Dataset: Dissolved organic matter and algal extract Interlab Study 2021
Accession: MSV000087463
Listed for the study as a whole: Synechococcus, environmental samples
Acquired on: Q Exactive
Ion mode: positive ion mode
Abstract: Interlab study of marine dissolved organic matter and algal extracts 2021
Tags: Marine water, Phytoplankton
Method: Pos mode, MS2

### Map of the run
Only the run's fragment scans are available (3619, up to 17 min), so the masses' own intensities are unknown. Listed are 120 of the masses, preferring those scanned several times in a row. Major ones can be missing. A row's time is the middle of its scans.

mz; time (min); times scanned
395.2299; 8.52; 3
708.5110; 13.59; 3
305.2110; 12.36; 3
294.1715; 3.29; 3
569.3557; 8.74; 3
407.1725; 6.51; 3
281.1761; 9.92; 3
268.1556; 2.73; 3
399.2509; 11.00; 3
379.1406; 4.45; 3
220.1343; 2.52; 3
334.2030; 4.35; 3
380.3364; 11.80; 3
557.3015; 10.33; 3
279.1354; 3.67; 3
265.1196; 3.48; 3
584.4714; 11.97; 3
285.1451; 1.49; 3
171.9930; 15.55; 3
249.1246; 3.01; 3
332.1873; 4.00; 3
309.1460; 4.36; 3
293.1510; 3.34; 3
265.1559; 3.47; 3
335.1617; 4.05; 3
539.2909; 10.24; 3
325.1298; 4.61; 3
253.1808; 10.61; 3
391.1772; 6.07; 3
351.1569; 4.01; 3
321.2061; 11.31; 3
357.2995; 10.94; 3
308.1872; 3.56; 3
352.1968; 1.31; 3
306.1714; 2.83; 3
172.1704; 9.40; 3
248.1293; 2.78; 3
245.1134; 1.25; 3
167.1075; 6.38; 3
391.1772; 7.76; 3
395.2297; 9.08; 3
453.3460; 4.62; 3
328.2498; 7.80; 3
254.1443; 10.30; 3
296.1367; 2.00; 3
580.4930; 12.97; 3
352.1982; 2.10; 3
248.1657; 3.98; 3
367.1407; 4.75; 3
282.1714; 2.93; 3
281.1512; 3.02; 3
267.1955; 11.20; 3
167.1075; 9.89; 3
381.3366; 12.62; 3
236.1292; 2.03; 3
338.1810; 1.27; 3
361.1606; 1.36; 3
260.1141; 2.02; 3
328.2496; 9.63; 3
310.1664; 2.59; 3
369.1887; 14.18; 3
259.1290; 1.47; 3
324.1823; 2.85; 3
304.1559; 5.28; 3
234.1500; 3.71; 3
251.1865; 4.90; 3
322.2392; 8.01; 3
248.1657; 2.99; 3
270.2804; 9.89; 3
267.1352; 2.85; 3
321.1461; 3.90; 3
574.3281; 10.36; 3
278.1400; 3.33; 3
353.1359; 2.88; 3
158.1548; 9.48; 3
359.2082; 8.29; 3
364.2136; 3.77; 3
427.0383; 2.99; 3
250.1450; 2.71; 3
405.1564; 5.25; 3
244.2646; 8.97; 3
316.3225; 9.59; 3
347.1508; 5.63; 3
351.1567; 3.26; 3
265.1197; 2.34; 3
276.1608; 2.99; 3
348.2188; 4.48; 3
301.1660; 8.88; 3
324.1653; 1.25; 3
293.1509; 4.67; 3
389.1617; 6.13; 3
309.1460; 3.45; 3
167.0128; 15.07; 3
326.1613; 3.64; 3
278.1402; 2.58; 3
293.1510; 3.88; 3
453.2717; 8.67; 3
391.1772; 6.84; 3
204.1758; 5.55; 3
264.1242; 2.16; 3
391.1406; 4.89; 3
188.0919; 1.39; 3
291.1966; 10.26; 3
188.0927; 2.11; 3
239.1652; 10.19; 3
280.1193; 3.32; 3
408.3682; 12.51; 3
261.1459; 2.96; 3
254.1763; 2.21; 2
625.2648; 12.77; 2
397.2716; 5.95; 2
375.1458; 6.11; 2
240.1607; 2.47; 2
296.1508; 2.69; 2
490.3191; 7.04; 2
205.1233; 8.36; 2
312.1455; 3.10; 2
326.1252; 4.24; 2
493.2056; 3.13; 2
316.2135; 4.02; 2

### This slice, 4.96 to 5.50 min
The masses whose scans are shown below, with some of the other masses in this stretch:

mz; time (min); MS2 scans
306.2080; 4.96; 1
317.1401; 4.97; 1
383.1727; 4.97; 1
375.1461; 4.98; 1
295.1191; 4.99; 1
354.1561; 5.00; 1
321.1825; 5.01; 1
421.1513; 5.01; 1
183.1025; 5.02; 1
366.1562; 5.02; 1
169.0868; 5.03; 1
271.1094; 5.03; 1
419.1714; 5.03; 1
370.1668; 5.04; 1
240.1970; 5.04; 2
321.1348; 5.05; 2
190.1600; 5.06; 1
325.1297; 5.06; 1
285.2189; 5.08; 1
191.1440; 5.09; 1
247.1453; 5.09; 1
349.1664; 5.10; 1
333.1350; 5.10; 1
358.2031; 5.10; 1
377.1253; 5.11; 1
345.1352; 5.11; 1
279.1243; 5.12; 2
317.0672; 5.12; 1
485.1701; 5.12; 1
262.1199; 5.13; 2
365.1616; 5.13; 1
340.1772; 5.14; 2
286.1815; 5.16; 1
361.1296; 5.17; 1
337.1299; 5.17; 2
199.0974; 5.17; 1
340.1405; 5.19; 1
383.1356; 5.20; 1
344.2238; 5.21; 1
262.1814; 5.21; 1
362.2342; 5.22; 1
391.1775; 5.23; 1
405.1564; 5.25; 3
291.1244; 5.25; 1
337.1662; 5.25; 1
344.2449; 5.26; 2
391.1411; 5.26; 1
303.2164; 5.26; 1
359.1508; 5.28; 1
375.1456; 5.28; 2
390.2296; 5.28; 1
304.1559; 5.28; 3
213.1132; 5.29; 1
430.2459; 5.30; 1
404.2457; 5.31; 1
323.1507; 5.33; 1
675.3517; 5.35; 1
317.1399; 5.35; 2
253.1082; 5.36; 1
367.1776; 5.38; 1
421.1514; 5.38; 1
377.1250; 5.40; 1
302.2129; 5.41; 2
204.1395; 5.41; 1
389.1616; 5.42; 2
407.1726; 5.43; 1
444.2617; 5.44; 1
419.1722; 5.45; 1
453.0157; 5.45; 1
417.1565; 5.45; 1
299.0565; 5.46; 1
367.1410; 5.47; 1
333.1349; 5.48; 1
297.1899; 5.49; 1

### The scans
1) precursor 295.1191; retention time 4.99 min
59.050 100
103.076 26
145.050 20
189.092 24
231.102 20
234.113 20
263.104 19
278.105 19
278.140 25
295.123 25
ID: Peaks explained: 231.102 C14H15O3+, 189.092 C12H13O2+, 103.076 C5H11O2+, 59.050 C3H7O+. Likely formula C15H18O6 ([M+H]+, ion C15H19O6+).

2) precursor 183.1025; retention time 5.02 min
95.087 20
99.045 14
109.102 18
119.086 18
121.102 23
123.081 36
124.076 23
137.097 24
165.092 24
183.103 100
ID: Peaks explained: 165.092 C10H13O2+, 137.097 C9H13O+. Composition C10H15O3+; not identified further.

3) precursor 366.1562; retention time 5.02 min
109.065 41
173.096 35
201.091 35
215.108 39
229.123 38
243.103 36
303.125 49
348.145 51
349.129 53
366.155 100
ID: Peaks explained: 349.129 C18H21O7+, 348.145 C18H22NO6+, 303.125 C17H19O5+, 229.123 C15H17O2+, 215.108 C14H15O2+, 109.065 C7H9O+. Composition C18H24NO7+; not identified further.

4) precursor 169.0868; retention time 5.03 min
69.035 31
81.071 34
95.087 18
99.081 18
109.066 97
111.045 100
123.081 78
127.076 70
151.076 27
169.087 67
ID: Assigned ions: 127.076 C7H11O2+, 111.045 C6H7O2+, 109.066 C7H9O+, 81.071 C6H9+. Composition C9H13O3+; not identified further.
Structure candidates for C9H12O3 [M+H]+, most likely first: 3-methyl-2-(3-oxobutyl)-2H-furan-5-one, CC(=O)CCC1OC(=O)C=C1C, p=9% | Epoxyoxophorone, CC1(C)CC(=O)C2OC2(C)C1=O, p=4% | 2-(3-oxobutyl)cyclopentane-1,3-dione, CC(=O)CCC1C(=O)CCC1=O, p=3% | CC(=O)CCC1=C(C)COC1=O (in silico), p=3% | other, p=81%

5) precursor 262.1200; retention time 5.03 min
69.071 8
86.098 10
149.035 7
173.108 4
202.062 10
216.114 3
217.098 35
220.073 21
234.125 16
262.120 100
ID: Assigned product ions: 234.125 C12H16N3O2+, 220.073 C10H10N3O3+, 217.098 C12H13N2O2+, 202.062 C10H8N3O2+, 86.098 C5H12N+, 69.071 C5H9+. [M+H]+ of Imazapyr (C13H15N3O3); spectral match. OC(=O)c1cccnc1C1=NC(C)(C(C)C)C(=O)N1

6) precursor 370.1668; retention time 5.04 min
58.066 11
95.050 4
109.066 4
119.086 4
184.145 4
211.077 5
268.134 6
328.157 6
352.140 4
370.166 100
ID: Losses from the precursor: C2H2O to 328.157. Fragments: 328.157 C19H22NO4+, 268.134 C17H18NO2+, 211.077 C14H11O2+, 58.066 C3H8N+. Likely Diacetylmorphine (Heroin), CC(=O)Oc1ccc2c3c1OC1C(OC(C)=O)C=CC4C(C2)N(C)CCC341 or a close isomer (C21H23NO5, [M+H]+).
Structure candidates for C21H23NO5 [M+H]+, most likely first: Diacetylmorphine (Heroin), CC(=O)Oc1ccc2c3c1OC1C(OC(C)=O)C=CC4C(C2)N(C)CCC341, p=12% | other, p=88%

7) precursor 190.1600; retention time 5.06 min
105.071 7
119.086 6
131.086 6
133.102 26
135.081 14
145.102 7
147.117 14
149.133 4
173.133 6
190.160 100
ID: Assigned product ions: 147.117 C11H15+, 105.071 C8H9+. Composition C13H20N+; not identified further.

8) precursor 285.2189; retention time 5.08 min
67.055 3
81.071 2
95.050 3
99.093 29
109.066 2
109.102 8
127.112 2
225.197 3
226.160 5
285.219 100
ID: Assigned product ions: 109.102 C8H13+, 99.093 C5H11N2+. Ion formula probably C15H29N2O3+.

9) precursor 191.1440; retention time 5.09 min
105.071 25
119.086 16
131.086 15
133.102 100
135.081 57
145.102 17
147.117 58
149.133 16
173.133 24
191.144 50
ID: Composition C13H19O+; not identified further.

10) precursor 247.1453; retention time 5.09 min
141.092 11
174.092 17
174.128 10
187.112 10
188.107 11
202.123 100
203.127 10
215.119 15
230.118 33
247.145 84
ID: Peaks explained: 230.118 C14H16NO2+, 215.119 C13H15N2O+, 202.123 C13H16NO+, 174.092 C11H12NO+. Composition C14H19N2O2+; not identified further.

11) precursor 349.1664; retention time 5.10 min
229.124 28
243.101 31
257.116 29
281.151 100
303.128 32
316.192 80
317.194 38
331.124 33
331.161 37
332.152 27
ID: Likely formula C19H24O6 ([M+H]+, ion C19H25O6+).

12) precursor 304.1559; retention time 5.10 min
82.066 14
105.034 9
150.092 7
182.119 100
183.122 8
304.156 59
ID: Losses: C7H6O2 (benzoic acid) to 182.119. Marker ions: 105.034 benzoyl. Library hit: Cocaine; C17H21NO4; [M+H]+; COC(=O)C1C(OC(=O)c2ccccc2)CC2CCC1N2C. (Benzene and substituted derivatives)

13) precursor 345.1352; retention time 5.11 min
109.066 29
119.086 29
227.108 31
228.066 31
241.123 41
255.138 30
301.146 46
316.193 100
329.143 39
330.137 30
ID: Losses from the precursor: CO2 to 301.146. Assigned product ions: 301.146 C18H21O4+, 241.123 C16H17O2+. Ion formula probably C19H21O6+.

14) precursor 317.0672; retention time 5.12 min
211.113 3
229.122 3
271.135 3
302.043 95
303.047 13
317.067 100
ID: Composition C16H13O7+; not identified further.

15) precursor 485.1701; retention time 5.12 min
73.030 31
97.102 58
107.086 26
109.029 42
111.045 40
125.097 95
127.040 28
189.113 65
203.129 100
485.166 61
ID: Low-mass fragments fit 127.040 C6H7O3+, 111.045 C6H7O2+, 109.029 C6H5O2+, 97.102 C7H13+, 73.030 C3H5O2+.

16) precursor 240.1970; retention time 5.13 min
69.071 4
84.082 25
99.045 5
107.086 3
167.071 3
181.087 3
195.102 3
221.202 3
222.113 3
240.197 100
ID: Peaks explained: 99.045 C5H7O2+, 84.082 C5H10N+. Composition C14H26NO2+; not identified further.

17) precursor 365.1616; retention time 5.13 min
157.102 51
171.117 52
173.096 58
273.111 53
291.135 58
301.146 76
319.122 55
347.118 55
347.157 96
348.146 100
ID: Losses from the precursor: CH2O2 + H2O to 301.146. Assigned product ions: 301.146 C18H21O4+, 173.096 C12H13O+. Likely formula C19H24O7 ([M+H]+, ion C19H25O7+).

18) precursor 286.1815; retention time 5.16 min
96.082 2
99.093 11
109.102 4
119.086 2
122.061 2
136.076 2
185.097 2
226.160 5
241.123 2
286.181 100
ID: Losses from the precursor: C2H7N to 241.123, C2H4O2 to 226.160. Composition C18H24NO2+; not identified further. A better scan would help confirm this.

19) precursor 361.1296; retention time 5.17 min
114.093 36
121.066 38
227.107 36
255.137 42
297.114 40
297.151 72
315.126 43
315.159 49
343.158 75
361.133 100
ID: Losses from the precursor: CH2O2 + H2O to 297.114. Likely formula C19H20O7 ([M+H]+, ion C19H21O7+).
Structure candidates for C19H20O7 [M+H]+, most likely first: CC12C(=O)OC3CC4c5occc5C(=O)CC4C4(COC1(O)C(O)C4)C32, p=10% | other, p=90%

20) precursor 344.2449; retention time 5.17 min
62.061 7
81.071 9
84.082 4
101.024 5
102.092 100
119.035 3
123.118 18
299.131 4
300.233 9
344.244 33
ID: Fragments: 123.118 C9H15+, 102.092 C5H12NO+, 81.071 C6H9+, 62.061 C2H8NO+. Likely formula C18H33NO5 ([M+H]+, ion C18H34NO5+).

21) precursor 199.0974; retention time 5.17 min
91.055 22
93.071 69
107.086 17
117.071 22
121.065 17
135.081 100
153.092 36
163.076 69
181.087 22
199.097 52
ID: Assigned product ions: 181.087 C10H13O3+, 163.076 C10H11O2+, 153.092 C9H13O2+, 93.071 C7H9+. Likely formula C10H14O4 ([M+H]+, ion C10H15O4+).

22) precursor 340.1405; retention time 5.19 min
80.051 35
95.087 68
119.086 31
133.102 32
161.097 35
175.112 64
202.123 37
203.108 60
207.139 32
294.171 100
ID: Fragment formulas: 175.112 C12H15O+, 95.087 C7H11+. Composition C16H22NO7+; not identified further.

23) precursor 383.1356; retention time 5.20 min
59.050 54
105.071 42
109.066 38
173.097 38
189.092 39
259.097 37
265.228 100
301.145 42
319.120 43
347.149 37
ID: Losses from the precursor: CH2O2 + H2O to 319.120. Assigned product ions: 319.120 C17H19O6+, 59.050 C3H7O+. Likely formula C18H22O9 ([M+H]+, ion C18H23O9+).

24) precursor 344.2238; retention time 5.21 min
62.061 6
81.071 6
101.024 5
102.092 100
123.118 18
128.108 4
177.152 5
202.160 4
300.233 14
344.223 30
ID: Composition C21H30NO3+; not identified further.

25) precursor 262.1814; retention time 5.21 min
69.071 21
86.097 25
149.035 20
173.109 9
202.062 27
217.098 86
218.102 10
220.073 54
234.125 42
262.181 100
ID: Fragment formulas: 86.097 C5H12N+, 69.071 C5H9+. Ion formula probably C16H24NO2+.

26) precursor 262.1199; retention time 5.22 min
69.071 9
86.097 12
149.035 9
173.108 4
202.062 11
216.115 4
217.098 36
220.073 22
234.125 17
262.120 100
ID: Fragment formulas: 220.073 C10H10N3O3+, 217.098 C12H13N2O2+. Level 2: Imazapyr | C13H15N3O3 | [M+H]+ | CC(C)C1(C)N=C(c2ncccc2C(=O)O)NC1=O

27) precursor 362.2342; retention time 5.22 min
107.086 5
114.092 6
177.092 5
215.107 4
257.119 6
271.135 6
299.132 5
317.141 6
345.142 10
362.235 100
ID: Ion formula probably C21H32NO4+.

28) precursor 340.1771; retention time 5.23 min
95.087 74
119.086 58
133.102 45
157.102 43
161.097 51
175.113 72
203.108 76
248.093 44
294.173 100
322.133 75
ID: Losses from the precursor: CH2O2 to 294.173. Fragments: 294.173 C16H24NO4+, 203.108 C13H15O2+, 175.113 C12H15O+, 95.087 C7H11+. Likely formula C17H25NO6 ([M+H]+, ion C17H26NO6+).

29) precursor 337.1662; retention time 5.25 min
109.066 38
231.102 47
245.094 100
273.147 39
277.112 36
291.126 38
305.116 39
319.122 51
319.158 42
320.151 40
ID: Fragments: 231.102 C14H15O3+, 109.066 C7H9O+. Likely formula C18H24O6 ([M+H]+, ion C18H25O6+).

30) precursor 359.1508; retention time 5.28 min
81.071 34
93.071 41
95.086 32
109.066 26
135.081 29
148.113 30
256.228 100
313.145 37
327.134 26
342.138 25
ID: Losses from the precursor: CH2O2 to 313.145. Low-mass fragments fit 148.113 C10H14N+, 109.066 C7H9O+, 95.086 C7H11+, 93.071 C7H9+, 81.071 C6H9+.

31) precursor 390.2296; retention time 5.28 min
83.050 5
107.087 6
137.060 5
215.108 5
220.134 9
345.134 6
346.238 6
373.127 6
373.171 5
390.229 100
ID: Fragments: 220.134 C13H18NO2+, 107.087 C8H11+. Ion formula probably C22H32NO5+.

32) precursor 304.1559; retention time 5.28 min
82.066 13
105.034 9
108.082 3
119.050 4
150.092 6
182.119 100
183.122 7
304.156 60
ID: Assigned product ions: 182.119 C10H16NO2+, 150.092 C9H12NO+, 119.050 C8H7O+, 108.082 C7H10N+, 105.034 C7H5O+, 82.066 C5H8N+. C17H21NO4, seen as [M+H]+. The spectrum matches Cocaine, COC(=O)C1C(OC(=O)c2ccccc2)CC2CCC1N2C (MSI level 2). Class: Benzenoids > Benzene and substituted derivatives.

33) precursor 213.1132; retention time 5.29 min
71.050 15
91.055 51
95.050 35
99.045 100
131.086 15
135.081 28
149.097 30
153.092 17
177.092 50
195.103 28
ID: Peaks explained: 99.045 C5H7O2+, 91.055 C7H7+. Likely formula C11H16O4 ([M+H]+, ion C11H17O4+).
Structure candidates for C11H16O4 [M+H]+, most likely first: 1-(2-methyl-5-oxooxolan-2-yl)hexane-2,5-dione, CC(=O)CCC(=O)CC1(C)CCC(=O)O1, p=28% | 4-[(2-methyl-5-oxooxolan-2-yl)methyl]pent-4-enoic acid, C=C(CCC(=O)O)CC1(C)CCC(=O)O1, p=4% | other, p=68%

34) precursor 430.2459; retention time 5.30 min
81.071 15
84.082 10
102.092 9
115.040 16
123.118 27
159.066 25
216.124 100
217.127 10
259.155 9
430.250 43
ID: Fragments: 216.124 C10H18NO4+, 123.118 C9H15+. [M+H]+ of C21H35NO8, probably COC(=O)CCC(=O)OCCN1C(C)(C)CC(OC(=O)CCC(=O)OC)CC1(C)C.
Structure candidates for C21H35NO8 [M+H]+, most likely first: COC(=O)CCC(=O)OCCN1C(C)(C)CC(OC(=O)CCC(=O)OC)CC1(C)C, p=74% | other, p=26%

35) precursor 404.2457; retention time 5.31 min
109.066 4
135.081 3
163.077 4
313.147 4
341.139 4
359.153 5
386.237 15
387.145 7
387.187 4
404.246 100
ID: Losses from the precursor: H2O to 386.237. Assigned product ions: 386.237 C23H32NO4+, 109.066 C7H9O+. Ion formula probably C23H34NO5+.
Structure candidates, most likely first: Epoxideoxycorticosterone acetate, CC(=O)OCC(=O)C12OC1CC1C3CCC4=CC(=O)CCC4(C)C3CCC12C as [M+NH4]+, p=20% | COCC1(C(N)=O)OC12CCC1C3CCC4=CC(=O)CCC4(C)C3C(O)CC12C as [M+H]+, p=3% | other, p=77%

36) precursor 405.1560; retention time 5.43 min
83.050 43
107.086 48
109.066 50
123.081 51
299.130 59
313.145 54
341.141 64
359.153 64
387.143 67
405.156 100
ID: Losses from the precursor: CH2O2 + H2O to 341.141. Fragments: 359.153 C20H23O6+, 341.141 C20H21O5+, 313.145 C19H21O4+, 299.130 C18H19O4+, 109.066 C7H9O+, 107.086 C8H11+. Ion formula probably C21H25O8+.

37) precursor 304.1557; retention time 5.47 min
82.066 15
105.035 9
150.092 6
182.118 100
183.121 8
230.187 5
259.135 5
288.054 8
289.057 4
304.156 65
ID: Assigned ions: 182.118 C10H16NO2+, 105.035 C7H5O+, 82.066 C5H8N+. Likely formula C17H21NO4 ([M+H]+, ion C17H22NO4+). Class: Benzene and substituted derivatives.

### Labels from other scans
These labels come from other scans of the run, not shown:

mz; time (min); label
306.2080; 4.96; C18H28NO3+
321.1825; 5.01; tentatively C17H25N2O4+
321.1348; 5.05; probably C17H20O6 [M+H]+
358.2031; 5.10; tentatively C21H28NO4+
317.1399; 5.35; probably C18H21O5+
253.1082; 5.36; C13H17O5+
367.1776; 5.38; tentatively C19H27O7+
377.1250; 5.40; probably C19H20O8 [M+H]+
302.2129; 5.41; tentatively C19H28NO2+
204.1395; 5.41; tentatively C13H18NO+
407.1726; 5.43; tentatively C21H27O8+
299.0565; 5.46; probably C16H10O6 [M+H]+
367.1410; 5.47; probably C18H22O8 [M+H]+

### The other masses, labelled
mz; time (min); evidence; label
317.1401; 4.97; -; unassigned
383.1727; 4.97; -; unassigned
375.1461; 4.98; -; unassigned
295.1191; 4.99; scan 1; probably C15H18O6 [M+H]+
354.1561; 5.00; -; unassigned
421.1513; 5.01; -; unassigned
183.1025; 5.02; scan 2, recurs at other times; C10H15O3+ (perhaps background, or a peak's tail)
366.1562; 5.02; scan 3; C18H24NO7+
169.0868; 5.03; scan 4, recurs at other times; C9H13O3+ (perhaps background, or a peak's tail)
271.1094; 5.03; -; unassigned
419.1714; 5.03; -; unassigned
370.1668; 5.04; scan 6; likely Diacetylmorphine (Heroin) or an isomer, C21H23NO5 [M+H]+
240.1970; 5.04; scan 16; C14H26NO2+
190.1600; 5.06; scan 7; C13H20N+
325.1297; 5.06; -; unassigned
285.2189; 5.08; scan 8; tentatively C15H29N2O3+
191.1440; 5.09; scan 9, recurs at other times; C13H19O+ (perhaps background, or a peak's tail)
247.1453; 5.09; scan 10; C14H19N2O2+
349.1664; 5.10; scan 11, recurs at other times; probably C19H24O6 [M+H]+ (perhaps background, or a peak's tail)
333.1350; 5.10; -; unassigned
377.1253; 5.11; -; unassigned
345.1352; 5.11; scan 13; tentatively C19H21O6+
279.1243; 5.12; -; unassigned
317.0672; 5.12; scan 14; C16H13O7+
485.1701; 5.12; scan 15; unassigned
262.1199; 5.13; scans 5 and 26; putatively Imazapyr, C13H15N3O3 [M+H]+
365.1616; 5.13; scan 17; probably C19H24O7 [M+H]+
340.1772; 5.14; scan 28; probably C17H25NO6 [M+H]+
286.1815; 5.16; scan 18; probably C18H24NO2+
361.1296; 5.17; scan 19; probably C19H20O7 [M+H]+
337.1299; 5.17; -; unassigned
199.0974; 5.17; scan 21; probably C10H14O4 [M+H]+
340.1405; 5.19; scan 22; C16H22NO7+
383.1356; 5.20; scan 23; probably C18H22O9 [M+H]+
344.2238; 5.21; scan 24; C21H30NO3+
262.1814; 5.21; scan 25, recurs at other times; tentatively C16H24NO2+ (perhaps background, or a peak's tail)
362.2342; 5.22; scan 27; tentatively C21H32NO4+
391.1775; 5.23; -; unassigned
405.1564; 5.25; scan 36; tentatively C21H25O8+
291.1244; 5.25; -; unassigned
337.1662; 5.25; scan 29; probably C18H24O6 [M+H]+
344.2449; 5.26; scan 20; probably C18H33NO5 [M+H]+
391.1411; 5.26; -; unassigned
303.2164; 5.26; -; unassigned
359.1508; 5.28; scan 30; unassigned
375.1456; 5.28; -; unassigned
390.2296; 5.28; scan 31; tentatively C22H32NO5+
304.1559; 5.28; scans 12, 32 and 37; putatively Cocaine, C17H21NO4 [M+H]+
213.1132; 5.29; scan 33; probably C11H16O4 [M+H]+
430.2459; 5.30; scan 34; likely COC(=O)CCC(=O)OCCN1C(C)(C)CC(OC(=O)CCC(=O)OC)CC1(C)C, C21H35NO8 [M+H]+, usually a lab contaminant
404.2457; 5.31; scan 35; tentatively C23H34NO5+
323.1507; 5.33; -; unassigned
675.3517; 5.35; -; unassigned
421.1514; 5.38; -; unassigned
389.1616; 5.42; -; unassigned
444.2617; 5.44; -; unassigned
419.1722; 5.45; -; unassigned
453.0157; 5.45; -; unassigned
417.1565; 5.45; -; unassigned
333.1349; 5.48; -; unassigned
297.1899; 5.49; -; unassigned